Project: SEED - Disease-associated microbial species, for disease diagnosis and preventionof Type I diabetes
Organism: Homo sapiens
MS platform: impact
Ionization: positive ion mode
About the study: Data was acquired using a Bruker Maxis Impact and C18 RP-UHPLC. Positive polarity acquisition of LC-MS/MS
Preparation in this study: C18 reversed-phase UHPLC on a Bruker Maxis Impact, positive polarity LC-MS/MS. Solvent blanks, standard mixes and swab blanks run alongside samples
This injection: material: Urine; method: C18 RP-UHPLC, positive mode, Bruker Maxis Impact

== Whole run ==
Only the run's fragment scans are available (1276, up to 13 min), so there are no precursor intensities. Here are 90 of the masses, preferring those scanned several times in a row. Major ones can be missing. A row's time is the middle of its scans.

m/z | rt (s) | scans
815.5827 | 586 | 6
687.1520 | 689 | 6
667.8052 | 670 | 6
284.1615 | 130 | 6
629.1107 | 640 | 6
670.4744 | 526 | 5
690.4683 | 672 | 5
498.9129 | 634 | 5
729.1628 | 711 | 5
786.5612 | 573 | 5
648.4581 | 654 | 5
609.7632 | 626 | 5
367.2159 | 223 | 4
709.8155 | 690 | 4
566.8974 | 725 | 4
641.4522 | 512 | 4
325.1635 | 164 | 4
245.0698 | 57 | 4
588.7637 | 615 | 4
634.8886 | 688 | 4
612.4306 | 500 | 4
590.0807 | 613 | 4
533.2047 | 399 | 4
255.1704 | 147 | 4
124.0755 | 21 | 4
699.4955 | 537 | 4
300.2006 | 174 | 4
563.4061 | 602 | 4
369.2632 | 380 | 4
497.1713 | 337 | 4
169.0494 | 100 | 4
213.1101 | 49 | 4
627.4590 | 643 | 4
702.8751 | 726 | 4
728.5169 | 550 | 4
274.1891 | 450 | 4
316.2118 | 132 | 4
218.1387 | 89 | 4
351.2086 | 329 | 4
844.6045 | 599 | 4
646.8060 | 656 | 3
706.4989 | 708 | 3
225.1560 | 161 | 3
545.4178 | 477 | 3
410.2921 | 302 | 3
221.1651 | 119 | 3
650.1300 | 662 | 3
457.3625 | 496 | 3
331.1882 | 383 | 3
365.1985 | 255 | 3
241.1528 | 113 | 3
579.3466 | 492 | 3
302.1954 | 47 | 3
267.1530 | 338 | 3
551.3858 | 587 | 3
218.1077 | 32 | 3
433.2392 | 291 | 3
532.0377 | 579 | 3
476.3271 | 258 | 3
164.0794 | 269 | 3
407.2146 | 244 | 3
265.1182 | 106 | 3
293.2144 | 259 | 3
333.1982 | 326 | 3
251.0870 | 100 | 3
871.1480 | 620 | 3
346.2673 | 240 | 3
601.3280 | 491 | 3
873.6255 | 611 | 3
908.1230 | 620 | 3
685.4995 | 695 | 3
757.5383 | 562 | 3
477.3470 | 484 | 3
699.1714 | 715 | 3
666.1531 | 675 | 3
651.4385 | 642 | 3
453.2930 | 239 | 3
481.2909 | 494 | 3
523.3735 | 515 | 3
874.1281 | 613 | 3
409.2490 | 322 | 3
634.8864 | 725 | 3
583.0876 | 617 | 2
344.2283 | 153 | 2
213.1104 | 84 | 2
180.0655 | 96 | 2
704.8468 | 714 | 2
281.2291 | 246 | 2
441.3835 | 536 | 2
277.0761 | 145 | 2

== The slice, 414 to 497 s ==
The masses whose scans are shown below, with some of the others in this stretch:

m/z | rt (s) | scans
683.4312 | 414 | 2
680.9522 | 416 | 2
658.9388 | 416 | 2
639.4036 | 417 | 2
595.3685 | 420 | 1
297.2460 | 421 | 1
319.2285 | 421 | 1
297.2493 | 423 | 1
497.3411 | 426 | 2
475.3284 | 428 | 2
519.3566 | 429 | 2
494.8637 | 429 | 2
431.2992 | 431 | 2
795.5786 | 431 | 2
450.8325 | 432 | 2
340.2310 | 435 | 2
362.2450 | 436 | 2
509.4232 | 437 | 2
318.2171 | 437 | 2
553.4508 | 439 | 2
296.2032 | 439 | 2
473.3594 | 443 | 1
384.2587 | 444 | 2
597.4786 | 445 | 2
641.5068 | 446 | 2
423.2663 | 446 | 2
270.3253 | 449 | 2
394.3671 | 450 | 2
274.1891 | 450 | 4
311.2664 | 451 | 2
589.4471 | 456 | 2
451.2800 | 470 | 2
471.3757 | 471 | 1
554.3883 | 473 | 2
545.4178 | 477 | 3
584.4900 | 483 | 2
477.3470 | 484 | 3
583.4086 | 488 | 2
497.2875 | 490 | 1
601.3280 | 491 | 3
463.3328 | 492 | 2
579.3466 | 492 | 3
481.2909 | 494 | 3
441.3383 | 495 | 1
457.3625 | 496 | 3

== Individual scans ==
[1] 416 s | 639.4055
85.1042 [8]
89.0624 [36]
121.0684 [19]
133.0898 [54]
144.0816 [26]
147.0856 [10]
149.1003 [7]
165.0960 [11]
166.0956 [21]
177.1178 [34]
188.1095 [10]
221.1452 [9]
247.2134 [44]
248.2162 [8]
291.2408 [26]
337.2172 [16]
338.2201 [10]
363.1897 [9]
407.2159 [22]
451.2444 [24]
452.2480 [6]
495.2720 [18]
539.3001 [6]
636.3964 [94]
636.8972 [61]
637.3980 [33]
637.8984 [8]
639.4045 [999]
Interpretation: Best ion formula, uncertain: C33H60NaO10+. This ion alone may not settle the call.

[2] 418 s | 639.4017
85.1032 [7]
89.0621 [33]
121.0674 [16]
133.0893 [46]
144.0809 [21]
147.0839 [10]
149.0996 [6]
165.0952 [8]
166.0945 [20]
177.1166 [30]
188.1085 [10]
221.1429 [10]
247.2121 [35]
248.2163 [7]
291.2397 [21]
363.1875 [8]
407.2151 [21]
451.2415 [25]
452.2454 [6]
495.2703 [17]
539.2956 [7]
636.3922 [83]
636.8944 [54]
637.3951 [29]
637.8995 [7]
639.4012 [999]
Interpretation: Best ion formula, uncertain: C33H60NaO10+. This ion alone may not settle the call.

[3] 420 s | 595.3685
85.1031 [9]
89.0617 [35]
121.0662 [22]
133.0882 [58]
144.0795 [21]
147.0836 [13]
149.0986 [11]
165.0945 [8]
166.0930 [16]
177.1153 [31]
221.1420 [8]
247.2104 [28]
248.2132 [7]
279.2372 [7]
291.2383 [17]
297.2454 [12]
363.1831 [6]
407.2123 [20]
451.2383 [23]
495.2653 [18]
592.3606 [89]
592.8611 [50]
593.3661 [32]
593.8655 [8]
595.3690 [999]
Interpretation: Fragments with one fitting formula: 89.0617 C4H9O2+, 85.1031 C6H13+. Often a marker: 89.0617 (polyethylene glycol unit); isomers are possible.

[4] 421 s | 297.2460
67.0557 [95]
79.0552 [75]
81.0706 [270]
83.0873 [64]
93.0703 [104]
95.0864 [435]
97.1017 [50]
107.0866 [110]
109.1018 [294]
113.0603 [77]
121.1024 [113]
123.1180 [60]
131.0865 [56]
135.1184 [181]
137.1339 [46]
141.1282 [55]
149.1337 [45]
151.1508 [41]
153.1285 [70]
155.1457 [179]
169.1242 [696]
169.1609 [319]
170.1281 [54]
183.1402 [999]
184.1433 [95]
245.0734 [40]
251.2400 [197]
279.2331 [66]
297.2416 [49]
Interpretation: Ion formula C18H33O3+; adduct and structure open. A better scan would help confirm this. Confidence 0.93.
Annotated peaks: 297.2416: C18H33O3+ precursor | 279.2331: C18H31O2+ (loss of H2O) | 251.2400: C17H31O+ (loss of CH2O2) | 183.1402: C11H19O2+ (loss of C7H14O) | 169.1609: C11H21O+ (loss of C7H12O2) | 169.1242: C10H17O2+ (loss of C8H16O) | 153.1285: C10H17O+ (loss of C8H16O2) | 149.1337: C11H17+ (loss of C7H16O3) | 141.1282: C9H17O+ (loss of C9H16O2) | 137.1339: C10H17+ (loss of C8H16O3) | 135.1184: C10H15+ (loss of C8H18O3) | 131.0865: C10H11+ | 123.1180: C9H15+ (loss of C9H18O3) | 121.1024: C9H13+ (loss of C9H20O3) | 113.0603: C6H9O2+ (loss of C12H24O) | 109.1018: C8H13+ (loss of C10H20O3) | 107.0866: C8H11+ (loss of C10H22O3) | 97.1017: C7H13+ | 95.0864: C7H11+ | 93.0703: C7H9+ | 83.0873: C6H11+ | 81.0706: C6H9+ | 79.0552: C6H7+ | 67.0557: C5H7+

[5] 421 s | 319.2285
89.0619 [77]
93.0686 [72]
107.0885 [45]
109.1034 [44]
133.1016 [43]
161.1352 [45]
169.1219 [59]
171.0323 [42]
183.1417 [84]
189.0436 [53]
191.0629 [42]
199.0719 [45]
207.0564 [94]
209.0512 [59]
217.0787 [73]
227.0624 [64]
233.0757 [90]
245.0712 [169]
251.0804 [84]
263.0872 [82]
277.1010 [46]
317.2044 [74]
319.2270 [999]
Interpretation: Best ion formula, uncertain: C18H32NaO3+. This ion alone may not settle the call.

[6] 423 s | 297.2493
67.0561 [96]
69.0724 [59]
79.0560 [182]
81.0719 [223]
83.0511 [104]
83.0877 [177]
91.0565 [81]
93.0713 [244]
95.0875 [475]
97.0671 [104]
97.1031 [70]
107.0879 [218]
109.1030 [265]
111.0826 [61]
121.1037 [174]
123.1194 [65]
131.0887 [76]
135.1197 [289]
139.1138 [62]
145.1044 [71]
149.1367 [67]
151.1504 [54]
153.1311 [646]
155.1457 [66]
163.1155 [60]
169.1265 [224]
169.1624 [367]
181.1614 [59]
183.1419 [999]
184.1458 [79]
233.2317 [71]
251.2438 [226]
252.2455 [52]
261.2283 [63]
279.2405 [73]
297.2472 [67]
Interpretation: Neutral losses: CH2O2 to 251.2438. Fragments with one fitting formula: 97.1031 C7H13+, 95.0875 C7H11+, 93.0713 C7H9+, 83.0511 C5H7O+, 79.0560 C6H7+, 67.0561 C5H7+.

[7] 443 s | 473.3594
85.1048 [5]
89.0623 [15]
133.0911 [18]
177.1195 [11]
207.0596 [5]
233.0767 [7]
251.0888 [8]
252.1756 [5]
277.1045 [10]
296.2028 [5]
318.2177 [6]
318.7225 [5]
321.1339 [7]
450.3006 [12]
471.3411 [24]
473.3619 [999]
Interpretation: Best ion formula, uncertain: C30H49O4+. A better scan would help confirm this.

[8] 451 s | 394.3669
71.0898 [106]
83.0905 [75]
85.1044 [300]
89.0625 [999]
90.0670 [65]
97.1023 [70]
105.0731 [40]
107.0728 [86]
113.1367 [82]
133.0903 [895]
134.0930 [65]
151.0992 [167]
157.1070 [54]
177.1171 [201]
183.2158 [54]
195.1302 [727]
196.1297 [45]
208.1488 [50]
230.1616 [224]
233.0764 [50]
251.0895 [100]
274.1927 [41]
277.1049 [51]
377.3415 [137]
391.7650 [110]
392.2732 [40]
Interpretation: Neutral losses: NH3 to 377.3415. Fragments with one fitting formula: 97.1023 C7H13+.

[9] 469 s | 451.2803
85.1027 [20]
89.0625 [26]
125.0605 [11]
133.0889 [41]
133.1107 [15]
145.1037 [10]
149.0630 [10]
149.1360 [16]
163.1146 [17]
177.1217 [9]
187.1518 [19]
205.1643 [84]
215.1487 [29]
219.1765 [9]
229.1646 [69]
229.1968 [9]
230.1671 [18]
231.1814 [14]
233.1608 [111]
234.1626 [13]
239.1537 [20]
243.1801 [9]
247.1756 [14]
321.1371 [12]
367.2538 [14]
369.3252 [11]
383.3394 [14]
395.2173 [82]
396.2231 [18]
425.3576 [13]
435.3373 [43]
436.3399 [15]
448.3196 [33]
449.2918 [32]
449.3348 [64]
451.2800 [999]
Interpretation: Neutral losses: C4H8 to 395.2173. Fragments with one fitting formula: 85.1027 C6H13+.

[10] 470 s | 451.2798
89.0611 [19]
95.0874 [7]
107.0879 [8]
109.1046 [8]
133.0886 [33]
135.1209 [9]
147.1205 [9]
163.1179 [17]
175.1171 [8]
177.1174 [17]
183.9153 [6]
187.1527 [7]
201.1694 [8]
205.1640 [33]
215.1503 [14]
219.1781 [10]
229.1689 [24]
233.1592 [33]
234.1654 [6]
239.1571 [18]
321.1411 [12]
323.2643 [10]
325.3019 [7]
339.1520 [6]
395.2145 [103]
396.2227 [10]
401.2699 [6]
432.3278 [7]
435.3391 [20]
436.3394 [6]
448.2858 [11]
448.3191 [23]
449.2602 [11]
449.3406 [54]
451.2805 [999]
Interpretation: Neutral losses: C4H8 to 395.2145. Fragments with one fitting formula: 95.0874 C7H11+, 89.0611 C4H9O2+. Often a marker: 89.0611 (polyethylene glycol unit); isomers are possible.

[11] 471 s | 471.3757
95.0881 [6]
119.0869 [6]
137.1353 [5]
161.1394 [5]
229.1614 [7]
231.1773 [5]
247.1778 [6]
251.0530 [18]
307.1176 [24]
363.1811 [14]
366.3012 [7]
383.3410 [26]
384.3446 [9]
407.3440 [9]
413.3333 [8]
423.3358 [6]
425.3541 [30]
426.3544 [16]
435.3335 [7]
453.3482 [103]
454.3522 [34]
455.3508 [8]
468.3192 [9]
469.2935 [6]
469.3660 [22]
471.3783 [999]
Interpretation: Neutral losses: CH3NO to 426.3544. Fragments with one fitting formula: 161.1394 C6H17N4O+. Candidate ion formulas, none certain: C26H51N2O5+ 0.19.

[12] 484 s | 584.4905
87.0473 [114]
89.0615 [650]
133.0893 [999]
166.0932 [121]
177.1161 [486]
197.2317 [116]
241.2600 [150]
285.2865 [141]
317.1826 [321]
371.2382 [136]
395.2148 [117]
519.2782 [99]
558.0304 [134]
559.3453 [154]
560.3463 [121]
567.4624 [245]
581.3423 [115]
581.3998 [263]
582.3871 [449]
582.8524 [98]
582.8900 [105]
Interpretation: Neutral losses: NH3 to 567.4624. Fragments with one fitting formula: 89.0615 C4H9O2+. Often a marker: 89.0615 (polyethylene glycol unit); isomers are possible.

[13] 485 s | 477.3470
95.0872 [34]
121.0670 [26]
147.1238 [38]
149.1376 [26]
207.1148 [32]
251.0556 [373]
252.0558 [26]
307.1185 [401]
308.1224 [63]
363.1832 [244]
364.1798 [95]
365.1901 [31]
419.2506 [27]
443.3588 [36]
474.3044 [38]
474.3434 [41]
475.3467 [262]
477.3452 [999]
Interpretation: Fragments with one fitting formula: 147.1238 C5H15N4O+, 95.0872 C7H11+.

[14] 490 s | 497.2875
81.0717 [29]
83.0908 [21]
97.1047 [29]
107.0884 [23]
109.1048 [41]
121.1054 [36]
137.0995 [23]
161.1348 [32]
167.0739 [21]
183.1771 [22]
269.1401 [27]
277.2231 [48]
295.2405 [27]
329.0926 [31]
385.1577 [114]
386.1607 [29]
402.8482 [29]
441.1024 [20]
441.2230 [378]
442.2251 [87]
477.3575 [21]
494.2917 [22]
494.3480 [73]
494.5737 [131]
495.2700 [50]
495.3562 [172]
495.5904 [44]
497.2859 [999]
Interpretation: Neutral losses: C4H8 to 441.2230. Fragments with one fitting formula: 81.0717 C6H9+.

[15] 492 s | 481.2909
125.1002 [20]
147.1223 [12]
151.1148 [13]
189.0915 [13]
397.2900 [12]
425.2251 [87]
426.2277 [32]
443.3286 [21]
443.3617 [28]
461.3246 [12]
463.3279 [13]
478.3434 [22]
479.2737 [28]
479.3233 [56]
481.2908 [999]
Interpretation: Best ion formula, uncertain: C32H37N2O2+. A better scan would help confirm this.

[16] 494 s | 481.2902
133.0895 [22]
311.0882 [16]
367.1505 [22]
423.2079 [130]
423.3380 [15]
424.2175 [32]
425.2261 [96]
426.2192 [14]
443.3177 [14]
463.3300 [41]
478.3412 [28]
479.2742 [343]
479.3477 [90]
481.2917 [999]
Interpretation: Best ion formula, uncertain: C32H37N2O2+. A better scan would help confirm this.

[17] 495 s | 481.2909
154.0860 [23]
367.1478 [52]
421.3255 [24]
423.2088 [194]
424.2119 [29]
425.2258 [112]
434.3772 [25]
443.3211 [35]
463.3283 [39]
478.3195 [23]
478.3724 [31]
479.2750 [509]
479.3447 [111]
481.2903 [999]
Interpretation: Best ion formula, uncertain: C32H37N2O2+. A better scan would help confirm this.

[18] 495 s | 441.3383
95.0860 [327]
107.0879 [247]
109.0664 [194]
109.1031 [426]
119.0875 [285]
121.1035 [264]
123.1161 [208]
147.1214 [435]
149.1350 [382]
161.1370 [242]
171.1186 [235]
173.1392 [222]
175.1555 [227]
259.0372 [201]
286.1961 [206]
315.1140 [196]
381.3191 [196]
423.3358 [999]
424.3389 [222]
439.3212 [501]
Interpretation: Neutral losses: C2H4O2 to 381.3191. Fragments with one fitting formula: 109.1031 C8H13+.

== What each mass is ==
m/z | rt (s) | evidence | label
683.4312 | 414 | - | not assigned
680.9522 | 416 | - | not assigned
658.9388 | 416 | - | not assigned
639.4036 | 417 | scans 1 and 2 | tentatively C33H60NaO10+
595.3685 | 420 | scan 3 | not assigned
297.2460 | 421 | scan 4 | probably C18H33O3+
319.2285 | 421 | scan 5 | tentatively C18H32NaO3+
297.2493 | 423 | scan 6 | not assigned
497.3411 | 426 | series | likely an ethoxylated polymer, in a series 44.026 Da apart in neutral mass
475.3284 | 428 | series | likely an ethoxylated polymer, in a series 44.026 Da apart in neutral mass
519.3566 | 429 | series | likely an ethoxylated polymer, in a series 44.026 Da apart in neutral mass
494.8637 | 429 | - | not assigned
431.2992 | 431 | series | likely an ethoxylated polymer, in a series 44.026 Da apart in neutral mass
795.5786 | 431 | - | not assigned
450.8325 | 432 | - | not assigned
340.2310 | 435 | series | likely an ethoxylated polymer, in a series 44.026 Da apart in neutral mass
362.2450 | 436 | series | likely an ethoxylated polymer, in a series 44.026 Da apart in neutral mass
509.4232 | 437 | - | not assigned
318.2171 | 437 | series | likely an ethoxylated polymer, in a series 44.026 Da apart in neutral mass
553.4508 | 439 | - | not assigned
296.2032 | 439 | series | likely an ethoxylated polymer, in a series 44.026 Da apart in neutral mass
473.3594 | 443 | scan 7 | tentatively C30H49O4+
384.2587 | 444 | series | likely an ethoxylated polymer, in a series 44.026 Da apart in neutral mass
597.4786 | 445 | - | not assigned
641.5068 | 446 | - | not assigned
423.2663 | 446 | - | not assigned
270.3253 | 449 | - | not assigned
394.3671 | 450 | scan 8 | not assigned
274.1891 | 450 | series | likely an ethoxylated polymer, in a series 44.026 Da apart in neutral mass
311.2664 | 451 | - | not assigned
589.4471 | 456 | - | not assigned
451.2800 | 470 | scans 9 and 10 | not assigned
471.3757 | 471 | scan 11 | not assigned
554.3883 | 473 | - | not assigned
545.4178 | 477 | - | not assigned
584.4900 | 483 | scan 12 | not assigned
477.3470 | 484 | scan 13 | not assigned
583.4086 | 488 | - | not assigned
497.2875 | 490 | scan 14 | not assigned
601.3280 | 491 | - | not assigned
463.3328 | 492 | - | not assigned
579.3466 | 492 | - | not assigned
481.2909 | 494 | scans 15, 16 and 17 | tentatively C32H37N2O2+
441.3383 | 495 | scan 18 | not assigned
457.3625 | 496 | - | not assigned